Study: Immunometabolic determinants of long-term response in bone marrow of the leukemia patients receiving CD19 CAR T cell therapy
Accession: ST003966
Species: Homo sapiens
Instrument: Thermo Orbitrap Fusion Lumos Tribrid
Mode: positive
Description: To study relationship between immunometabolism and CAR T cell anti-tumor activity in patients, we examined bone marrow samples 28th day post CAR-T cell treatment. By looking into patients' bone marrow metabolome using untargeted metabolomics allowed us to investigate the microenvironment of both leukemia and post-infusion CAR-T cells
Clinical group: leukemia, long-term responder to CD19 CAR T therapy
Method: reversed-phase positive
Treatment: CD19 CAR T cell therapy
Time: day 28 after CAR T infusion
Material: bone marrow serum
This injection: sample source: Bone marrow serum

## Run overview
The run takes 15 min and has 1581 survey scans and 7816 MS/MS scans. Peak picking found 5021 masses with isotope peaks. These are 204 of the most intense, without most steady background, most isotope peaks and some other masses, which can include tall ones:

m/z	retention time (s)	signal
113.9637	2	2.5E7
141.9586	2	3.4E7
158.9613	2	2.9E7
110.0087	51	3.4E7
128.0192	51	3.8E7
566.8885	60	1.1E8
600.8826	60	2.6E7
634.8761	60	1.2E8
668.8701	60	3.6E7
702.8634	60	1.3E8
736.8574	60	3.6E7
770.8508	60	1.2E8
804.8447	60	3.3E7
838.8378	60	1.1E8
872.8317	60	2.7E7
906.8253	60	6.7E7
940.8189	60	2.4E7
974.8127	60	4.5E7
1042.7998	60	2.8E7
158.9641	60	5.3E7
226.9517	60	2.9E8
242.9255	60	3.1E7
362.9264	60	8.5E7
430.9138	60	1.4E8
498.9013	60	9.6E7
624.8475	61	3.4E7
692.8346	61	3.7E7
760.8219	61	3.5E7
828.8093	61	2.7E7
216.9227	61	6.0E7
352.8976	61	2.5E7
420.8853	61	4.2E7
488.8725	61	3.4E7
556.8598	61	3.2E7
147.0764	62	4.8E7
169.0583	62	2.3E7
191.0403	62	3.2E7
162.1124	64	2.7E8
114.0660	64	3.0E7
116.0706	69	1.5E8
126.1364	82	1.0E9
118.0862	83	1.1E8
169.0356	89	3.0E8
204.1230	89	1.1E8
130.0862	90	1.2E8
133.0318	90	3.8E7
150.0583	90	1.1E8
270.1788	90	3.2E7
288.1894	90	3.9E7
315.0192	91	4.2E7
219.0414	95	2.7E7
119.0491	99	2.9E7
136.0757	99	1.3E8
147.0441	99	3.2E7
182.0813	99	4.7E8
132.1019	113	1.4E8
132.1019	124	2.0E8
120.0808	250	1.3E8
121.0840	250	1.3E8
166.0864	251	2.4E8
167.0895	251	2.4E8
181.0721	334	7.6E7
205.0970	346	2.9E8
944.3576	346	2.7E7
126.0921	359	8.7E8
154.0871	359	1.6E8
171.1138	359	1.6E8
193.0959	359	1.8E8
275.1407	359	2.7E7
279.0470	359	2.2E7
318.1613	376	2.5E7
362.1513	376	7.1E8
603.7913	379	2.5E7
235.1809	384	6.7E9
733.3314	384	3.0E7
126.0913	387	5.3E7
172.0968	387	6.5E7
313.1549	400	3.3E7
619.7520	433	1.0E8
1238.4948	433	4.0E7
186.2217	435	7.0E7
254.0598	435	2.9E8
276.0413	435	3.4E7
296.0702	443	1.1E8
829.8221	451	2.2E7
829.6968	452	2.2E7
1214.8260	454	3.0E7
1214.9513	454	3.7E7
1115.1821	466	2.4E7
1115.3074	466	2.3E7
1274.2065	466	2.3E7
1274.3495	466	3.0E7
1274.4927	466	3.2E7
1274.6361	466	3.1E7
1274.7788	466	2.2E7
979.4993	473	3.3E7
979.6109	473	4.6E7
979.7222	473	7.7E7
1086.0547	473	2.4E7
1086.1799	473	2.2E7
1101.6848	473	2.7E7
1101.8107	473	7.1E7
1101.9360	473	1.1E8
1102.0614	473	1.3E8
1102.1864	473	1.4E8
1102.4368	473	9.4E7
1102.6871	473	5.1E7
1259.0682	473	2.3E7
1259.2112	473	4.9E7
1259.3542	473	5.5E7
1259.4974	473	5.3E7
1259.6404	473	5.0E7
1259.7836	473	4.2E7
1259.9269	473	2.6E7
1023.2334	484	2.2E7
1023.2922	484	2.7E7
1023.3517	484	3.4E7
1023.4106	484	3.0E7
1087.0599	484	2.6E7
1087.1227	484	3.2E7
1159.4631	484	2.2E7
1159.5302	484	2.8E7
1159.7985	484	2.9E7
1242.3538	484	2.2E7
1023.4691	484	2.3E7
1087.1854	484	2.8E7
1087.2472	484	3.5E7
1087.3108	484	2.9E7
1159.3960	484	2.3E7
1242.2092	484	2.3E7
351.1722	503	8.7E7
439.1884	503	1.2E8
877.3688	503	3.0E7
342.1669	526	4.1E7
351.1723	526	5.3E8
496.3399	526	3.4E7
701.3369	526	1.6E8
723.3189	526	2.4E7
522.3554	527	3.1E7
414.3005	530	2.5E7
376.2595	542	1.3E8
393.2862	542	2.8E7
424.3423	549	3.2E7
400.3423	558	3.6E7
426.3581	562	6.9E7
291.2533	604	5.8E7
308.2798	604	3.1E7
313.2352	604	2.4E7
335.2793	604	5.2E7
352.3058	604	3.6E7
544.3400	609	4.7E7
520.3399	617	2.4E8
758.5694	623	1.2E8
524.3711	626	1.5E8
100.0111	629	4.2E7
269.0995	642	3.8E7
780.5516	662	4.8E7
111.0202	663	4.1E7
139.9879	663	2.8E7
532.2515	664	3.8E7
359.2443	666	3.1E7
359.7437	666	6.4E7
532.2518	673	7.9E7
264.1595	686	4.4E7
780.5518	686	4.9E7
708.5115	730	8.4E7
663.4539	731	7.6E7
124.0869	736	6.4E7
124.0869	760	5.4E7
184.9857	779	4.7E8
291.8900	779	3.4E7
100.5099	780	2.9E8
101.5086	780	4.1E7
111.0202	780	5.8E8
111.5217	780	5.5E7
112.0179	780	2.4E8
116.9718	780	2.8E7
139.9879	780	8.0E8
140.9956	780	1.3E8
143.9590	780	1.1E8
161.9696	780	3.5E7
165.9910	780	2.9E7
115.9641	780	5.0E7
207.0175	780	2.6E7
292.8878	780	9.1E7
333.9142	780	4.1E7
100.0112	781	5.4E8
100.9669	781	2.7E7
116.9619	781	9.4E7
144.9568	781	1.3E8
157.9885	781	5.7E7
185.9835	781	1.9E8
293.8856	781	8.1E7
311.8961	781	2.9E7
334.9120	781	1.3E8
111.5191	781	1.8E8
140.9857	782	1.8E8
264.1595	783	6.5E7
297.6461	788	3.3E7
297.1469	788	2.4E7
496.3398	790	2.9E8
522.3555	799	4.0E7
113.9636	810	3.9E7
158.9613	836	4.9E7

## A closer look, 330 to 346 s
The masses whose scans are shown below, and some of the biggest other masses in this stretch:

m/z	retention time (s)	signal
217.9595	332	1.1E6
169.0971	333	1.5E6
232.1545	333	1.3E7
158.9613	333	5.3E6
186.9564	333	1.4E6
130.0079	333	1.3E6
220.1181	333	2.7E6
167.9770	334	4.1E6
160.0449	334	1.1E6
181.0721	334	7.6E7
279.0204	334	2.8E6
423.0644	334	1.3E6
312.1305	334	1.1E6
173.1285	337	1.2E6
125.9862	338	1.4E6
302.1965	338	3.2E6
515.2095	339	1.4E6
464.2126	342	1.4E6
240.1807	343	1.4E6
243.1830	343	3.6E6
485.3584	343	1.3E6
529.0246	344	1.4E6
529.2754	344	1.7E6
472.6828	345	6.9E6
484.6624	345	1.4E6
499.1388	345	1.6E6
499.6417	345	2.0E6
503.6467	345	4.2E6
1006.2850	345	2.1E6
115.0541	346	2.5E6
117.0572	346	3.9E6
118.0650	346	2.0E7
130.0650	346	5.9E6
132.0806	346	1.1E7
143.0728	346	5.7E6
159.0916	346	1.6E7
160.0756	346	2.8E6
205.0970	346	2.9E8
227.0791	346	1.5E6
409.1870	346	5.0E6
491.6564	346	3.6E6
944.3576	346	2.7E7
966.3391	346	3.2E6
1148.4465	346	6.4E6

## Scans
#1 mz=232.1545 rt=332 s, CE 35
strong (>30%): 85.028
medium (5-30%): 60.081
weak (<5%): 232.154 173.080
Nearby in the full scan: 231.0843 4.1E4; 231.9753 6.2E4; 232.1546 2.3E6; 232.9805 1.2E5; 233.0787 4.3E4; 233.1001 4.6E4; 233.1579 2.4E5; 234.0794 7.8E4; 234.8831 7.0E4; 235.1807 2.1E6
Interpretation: Composition C11H22NO4+; not identified further. Estimated probability 1.00. Likely class: Fatty Acyls.
Fragment ions: 232.154 = precursor; 85.028 = C4H5O2+; 60.081 = C3H10N+

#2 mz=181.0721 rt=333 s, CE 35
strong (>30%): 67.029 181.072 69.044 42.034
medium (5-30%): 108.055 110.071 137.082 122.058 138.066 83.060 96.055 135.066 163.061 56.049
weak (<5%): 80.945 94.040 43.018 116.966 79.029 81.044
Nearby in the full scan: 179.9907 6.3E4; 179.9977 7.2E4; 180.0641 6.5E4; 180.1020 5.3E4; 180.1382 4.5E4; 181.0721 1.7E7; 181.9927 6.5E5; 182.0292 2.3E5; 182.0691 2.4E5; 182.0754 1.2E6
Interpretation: Level 2: Theobromine | C7H8N4O2 | [M+H]+ | Cn1cnc2c1c(=O)[nH]c(=O)n2C. Class: Organoheterocyclic compounds > Imidazopyrimidines.
Fragment ions: 181.072 = precursor; 163.061 = C7H7N4O+ (H2O lost); 138.066 = C6H8N3O+ (HNCO lost); 137.082 = C6H9N4+ (CO2 lost); 135.066 = C6H7N4+ (CH2O2 lost); 122.058 = C5H6N4+•; 110.071 = C5H8N3+ (C2HNO2 lost); 108.055 = C5H6N3+ (C2H3NO2 lost); 96.055 = C4H6N3+ (C3H3NO2 lost); 94.040 = C4H4N3+ (C3H5NO2 lost); 83.060 = C4H7N2+ (C3H2N2O2 lost); 81.044 = C4H5N2+; 79.029 = C4H3N2+; 69.044 = C3H5N2+; 67.029 = C3H3N2+; 56.049 = C3H6N+; 42.034 = C2H4N+

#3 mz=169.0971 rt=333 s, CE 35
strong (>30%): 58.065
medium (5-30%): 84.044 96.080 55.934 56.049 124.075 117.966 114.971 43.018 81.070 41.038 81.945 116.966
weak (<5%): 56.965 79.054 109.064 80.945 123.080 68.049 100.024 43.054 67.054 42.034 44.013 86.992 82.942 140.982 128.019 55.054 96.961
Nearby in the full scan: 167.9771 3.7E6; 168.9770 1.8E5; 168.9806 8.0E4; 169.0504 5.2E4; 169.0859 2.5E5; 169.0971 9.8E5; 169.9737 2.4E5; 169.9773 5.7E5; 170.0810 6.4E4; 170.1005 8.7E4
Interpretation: Composition C8H13N2O2+; not identified further. Estimated probability 0.93.
Fragment ions: 124.075 = C7H10NO+ (CH3NO lost); 96.080 = C6H10N+ (C2H3NO2 lost); 84.044 = C4H6NO+ (C4H7NO lost); 81.070 = C6H9+ (C2H4N2O2 lost); 58.065 = C3H8N+; 56.049 = C3H6N+; 43.018 = C2H3O+; 41.038 = C3H5+

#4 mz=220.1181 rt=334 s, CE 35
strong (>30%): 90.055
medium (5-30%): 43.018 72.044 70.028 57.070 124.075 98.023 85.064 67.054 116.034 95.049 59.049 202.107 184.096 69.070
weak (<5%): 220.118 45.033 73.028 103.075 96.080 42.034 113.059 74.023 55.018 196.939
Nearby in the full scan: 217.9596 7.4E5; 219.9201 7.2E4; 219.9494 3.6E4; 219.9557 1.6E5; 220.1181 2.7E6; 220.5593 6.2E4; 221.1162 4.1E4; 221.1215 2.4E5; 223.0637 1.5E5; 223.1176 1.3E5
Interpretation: [M+H]+ of pantothenic acid (C9H17NO5); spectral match. C(O)C(C)(C)C(O)C(=O)NCCC(=O)O. (Organic oxygen compounds > Organooxygen compounds).
Fragment ions: 220.118 = precursor; 202.107 = C9H16NO4+ (H2O lost); 184.096 = C9H14NO3+ (2 H2O lost); 124.075 = C7H10NO+; 116.034 = C4H6NO3+ (piece *C(=O)NCCC(=O)O); 113.059 = C6H9O2+; 103.075 = C5H11O2+ (piece *C(O)C(C)(C)CO); 98.023 = C4H4NO2+; 96.080 = C6H10N+; 95.049 = C6H7O+; 90.055 = C3H8NO2+; 85.064 = C5H9O+; 74.023 = C2H4NO2+; 73.028 = C3H5O2+; 72.044 = C3H6NO+; 70.028 = C3H4NO+; 69.070 = C5H9+; 67.054 = C5H7+; 59.049 = C3H7O+; 57.070 = C4H9+; 55.018 = C3H3O+; 45.033 = C2H5O+; 43.018 = C2H3O+; 42.034 = C2H4N+

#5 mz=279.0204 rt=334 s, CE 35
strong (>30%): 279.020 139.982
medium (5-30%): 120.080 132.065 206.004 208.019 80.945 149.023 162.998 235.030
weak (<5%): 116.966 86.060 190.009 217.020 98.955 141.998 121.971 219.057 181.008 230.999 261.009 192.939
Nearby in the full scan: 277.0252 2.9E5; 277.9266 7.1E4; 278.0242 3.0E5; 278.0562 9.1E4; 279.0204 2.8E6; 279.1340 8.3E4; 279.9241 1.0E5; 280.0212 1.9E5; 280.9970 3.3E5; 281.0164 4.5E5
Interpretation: Best ion formula, uncertain: C10H12KN2O3S+. Another ion of the same compound would help confirm this. Estimated probability 0.70.
Fragment ions: 279.020 = precursor; 261.009 = C10H10KN2O2S+ (H2O lost); 235.030 = C9H12KN2OS+ (CO2 lost); 230.999 = C9H8KN2OS+ (CH4O2 lost); 217.020 = C9H10KN2S+ (CH2O3 lost); 208.019 = C8H11KNOS+ (C2HNO2 lost); 206.004 = C8H9KNOS+ (C2H3NO2 lost); 190.009 = C8H9KNS+ (C2H3NO3 lost); 181.008 = C7H10KOS+ (C3H2N2O2 lost); 162.998 = C7H8KS+; 149.023 = C8H5O3+; 132.065 = C5H10NO3+; 120.080 = C8H10N+; 86.060 = C4H8NO+

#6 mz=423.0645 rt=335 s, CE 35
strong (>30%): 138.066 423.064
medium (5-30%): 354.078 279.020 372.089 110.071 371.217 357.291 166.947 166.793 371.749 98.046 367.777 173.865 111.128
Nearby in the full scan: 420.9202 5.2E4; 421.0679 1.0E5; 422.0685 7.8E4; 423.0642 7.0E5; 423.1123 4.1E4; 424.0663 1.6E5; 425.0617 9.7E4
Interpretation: No confident formula. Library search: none.

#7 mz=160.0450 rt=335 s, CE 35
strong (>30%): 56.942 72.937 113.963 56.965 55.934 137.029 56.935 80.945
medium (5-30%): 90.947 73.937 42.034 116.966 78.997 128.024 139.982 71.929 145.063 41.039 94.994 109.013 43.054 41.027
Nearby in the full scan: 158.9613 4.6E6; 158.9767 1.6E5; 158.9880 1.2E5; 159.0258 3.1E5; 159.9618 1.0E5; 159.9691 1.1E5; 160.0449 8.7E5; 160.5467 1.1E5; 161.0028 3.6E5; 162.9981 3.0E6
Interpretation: No confident formula. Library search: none.

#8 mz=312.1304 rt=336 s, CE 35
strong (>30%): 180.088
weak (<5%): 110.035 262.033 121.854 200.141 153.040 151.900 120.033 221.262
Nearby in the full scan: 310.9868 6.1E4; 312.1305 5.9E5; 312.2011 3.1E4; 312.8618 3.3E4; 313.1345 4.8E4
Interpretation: [M+H]+ of C12H17N5O5, probably N2,N2-Dimethylguanosine, CN(C)c1nc2c(ncn2C2OC(CO)C(O)C2O)c(=O)[nH]1. Estimated probability 0.85. Likely class: Purine nucleosides.
Fragment ions: 180.088 = C7H10N5O+ (piece *n1cnc2c(=O)[nH]c(N(C)C)nc21)
Ranked candidates for C12H17N5O5 [M+H]+: N2,N2-Dimethylguanosine, CN(C)c1nc2c(ncn2C2OC(CO)C(O)C2O)c(=O)[nH]1: 85%; other: 15%

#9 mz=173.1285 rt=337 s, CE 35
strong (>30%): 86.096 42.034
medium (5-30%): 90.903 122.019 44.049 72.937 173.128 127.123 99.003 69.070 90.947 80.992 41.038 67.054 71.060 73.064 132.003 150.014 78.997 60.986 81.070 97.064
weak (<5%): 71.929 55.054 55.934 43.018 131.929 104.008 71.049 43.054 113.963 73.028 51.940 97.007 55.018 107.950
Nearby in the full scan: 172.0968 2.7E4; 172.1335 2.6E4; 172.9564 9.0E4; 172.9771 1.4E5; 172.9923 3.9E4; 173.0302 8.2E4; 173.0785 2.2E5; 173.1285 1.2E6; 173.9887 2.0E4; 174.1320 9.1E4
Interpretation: C8H17N2O2+; most likely C8H16N2O2 as [M+H]+. No structure assigned. Estimated probability 0.99. Likely class: Carboxylic acids and derivatives.
Fragment ions: 173.128 = precursor; 127.123 = C7H15N2+ (CH2O2 lost); 97.064 = C6H9O+ (C2H8N2O lost); 86.096 = C5H12N+ (C3H5NO2 lost); 81.070 = C6H9+ (C2H8N2O2 lost); 73.064 = C4H9O+; 71.060 = C3H7N2+; 69.070 = C5H9+; 67.054 = C5H7+; 55.054 = C4H7+; 44.049 = C2H6N+; 43.018 = C2H3O+; 42.034 = C2H4N+; 41.038 = C3H5+

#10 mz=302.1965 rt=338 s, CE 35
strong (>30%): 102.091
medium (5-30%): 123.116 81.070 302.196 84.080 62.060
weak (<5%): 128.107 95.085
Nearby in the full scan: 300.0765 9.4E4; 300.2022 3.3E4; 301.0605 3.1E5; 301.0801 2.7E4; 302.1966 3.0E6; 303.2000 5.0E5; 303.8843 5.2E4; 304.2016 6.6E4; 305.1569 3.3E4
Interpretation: [M+H]+ of C15H27NO5; best candidate, uncertain: CC1(C)CC(OC(=O)CCC(=O)O)CC(C)(C)N1CCO. Estimated probability 0.65.
Fragment ions: 302.196 = precursor; 123.116 = C9H15+; 102.091 = C5H12NO+; 84.080 = C5H10N+; 81.070 = C6H9+; 62.060 = C2H8NO+
Ranked candidates for C15H27NO5 [M+H]+: CC1(C)CC(OC(=O)CCC(=O)O)CC(C)(C)N1CCO: 65%; CC1(C)CC(O)CC(C)(C)N1CCOC(=O)CCC(=O)O: 5%; CCON1C(C)(C)CC(OC(=O)CCC(=O)O)CC1(C)C: 4%; CC(O)N1C(C)(C)CC(OC(=O)CCC(=O)O)CC1(C)C: 3%; other: 23%

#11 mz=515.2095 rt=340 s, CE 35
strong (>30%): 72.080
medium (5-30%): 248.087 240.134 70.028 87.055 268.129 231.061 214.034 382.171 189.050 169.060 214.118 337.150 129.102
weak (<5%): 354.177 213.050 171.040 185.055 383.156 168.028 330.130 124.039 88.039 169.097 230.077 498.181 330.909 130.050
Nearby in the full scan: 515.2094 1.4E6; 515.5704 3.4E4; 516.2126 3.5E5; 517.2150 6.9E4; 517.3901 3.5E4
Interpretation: C20H31N6O10+; most likely C20H30N6O10 as [M+H]+. No structure assigned. Estimated probability 0.96. Likely class: Polypeptides.
Fragment ions: 354.177 = C15H24N5O5+; 337.150 = C15H21N4O5+; 268.129 = C12H18N3O4+; 248.087 = C8H14N3O6+; 240.134 = C11H18N3O3+; 214.118 = C9H16N3O3+; 214.034 = C8H8NO6+; 213.050 = C8H9N2O5+; 189.050 = C6H9N2O5+; 171.040 = C6H7N2O4+; 169.060 = C7H9N2O3+; 129.102 = C6H13N2O+; 87.055 = C3H7N2O+; 72.080 = C4H10N+; 70.028 = C3H4NO+
Ranked candidates for C20H30N6O10 [M+H]+: CC(C)C(NC(=O)CNC(=O)C1CCC(=O)N1)C(=O)NC(CC(N)=O)C(=O)NC(CC(=O)O)C(=O)O (in silico): 17%; other: 83%

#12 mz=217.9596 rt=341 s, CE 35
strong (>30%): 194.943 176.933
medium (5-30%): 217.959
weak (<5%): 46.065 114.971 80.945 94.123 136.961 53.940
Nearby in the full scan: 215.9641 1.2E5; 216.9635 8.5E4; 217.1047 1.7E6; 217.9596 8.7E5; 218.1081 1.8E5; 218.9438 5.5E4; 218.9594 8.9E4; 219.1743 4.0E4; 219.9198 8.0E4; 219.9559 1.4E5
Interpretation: Probably not a sample metabolite as such: salt cluster ion, C4H7NO3NaK2+. Estimated probability 0.97.

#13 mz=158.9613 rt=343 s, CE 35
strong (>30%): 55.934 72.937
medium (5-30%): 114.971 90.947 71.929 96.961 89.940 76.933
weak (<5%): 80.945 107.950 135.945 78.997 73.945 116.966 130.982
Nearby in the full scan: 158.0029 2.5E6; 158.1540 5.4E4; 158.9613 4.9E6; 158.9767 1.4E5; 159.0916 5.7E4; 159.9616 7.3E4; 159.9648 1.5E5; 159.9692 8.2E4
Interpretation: Reads as salt cluster ion. Estimated probability 0.80.

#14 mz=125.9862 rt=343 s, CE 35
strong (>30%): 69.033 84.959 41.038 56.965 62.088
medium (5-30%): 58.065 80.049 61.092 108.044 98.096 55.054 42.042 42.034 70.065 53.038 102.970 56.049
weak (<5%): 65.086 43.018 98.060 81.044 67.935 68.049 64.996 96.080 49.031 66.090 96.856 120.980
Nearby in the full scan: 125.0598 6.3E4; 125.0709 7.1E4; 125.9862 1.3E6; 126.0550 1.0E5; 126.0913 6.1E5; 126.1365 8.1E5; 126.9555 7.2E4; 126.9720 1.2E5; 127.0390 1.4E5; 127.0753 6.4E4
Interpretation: No confident formula. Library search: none. The spectrum may be mixed.

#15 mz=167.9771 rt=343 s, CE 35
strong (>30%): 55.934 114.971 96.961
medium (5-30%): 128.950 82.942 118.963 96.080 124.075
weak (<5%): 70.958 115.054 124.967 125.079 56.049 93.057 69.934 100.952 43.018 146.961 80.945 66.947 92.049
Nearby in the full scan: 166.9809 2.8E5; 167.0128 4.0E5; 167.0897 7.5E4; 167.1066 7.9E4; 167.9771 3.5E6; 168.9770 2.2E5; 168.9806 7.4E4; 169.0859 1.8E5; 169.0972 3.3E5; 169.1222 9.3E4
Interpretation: Reads as inorganic or metal-containing ion. Estimated probability 0.80.

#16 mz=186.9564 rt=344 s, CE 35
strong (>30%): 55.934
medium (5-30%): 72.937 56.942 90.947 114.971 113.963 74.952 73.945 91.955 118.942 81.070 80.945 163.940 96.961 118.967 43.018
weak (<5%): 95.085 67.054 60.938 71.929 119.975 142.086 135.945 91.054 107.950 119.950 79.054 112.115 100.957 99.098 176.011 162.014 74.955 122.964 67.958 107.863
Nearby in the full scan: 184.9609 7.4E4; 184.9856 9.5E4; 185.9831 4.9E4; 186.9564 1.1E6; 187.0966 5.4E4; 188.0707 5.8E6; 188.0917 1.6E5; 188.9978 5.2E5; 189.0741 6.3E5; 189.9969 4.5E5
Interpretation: Reads as inorganic or metal-containing ion. Estimated probability 0.80.

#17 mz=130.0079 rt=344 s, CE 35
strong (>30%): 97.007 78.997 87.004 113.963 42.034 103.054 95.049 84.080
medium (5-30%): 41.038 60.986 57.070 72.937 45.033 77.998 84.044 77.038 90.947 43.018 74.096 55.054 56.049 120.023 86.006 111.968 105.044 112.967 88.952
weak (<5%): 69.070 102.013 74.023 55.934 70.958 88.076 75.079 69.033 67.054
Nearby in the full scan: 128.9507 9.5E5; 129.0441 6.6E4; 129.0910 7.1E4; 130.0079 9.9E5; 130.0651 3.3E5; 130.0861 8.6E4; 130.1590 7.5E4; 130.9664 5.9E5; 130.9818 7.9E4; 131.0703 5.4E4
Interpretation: No confident formula. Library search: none.

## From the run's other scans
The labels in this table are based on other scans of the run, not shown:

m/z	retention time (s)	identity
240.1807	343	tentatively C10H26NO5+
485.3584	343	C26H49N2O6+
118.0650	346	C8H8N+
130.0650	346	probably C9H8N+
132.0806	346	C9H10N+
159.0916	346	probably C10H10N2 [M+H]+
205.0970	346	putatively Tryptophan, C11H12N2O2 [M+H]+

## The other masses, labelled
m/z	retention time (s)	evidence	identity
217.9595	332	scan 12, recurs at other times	probably a salt cluster ion (perhaps background, or a peak's tail)
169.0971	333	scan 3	C8H13N2O2+
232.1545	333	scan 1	C11H22NO4+
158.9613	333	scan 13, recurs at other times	probably a salt cluster ion (perhaps background, or a peak's tail)
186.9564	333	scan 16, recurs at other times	probably an inorganic or metal-containing ion (perhaps background, or a peak's tail)
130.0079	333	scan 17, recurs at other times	unknown (perhaps background, or a peak's tail)
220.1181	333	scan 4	putatively pantothenic acid, C9H17NO5 [M+H]+
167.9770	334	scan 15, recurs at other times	probably an inorganic or metal-containing ion (perhaps background, or a peak's tail)
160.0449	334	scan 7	unknown
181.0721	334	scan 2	putatively Theobromine, C7H8N4O2 [M+H]+
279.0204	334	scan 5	tentatively C10H12KN2O3S+
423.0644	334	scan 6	unknown
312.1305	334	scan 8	likely N2,N2-Dimethylguanosine, C12H17N5O5 [M+H]+
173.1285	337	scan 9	probably C8H16N2O2 [M+H]+
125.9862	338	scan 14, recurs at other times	unknown (perhaps background, or a peak's tail)
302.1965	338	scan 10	tentatively CC1(C)CC(OC(=O)CCC(=O)O)CC(C)(C)N1CCO, C15H27NO5 [M+H]+, usually a lab contaminant
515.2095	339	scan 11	probably C20H30N6O10 [M+H]+
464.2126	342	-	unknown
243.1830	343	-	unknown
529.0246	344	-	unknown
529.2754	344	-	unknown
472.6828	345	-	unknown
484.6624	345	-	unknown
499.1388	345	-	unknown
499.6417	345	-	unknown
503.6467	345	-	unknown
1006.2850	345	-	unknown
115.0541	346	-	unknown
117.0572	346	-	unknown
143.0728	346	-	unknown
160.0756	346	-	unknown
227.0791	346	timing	probably [M+Na]+ of the molecule that gives 205.0970 (putatively Tryptophan)
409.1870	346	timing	probably [2M+H]+ of the molecule that gives 205.0970 (putatively Tryptophan)
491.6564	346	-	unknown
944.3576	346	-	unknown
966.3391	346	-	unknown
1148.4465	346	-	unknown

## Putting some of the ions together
- At 346 s, 3 masses probably come from one molecule, putatively Tryptophan (C11H12N2O2): 205.0970 [M+H]+, 227.0791 [M+Na]+ and 409.1870 [2M+H]+.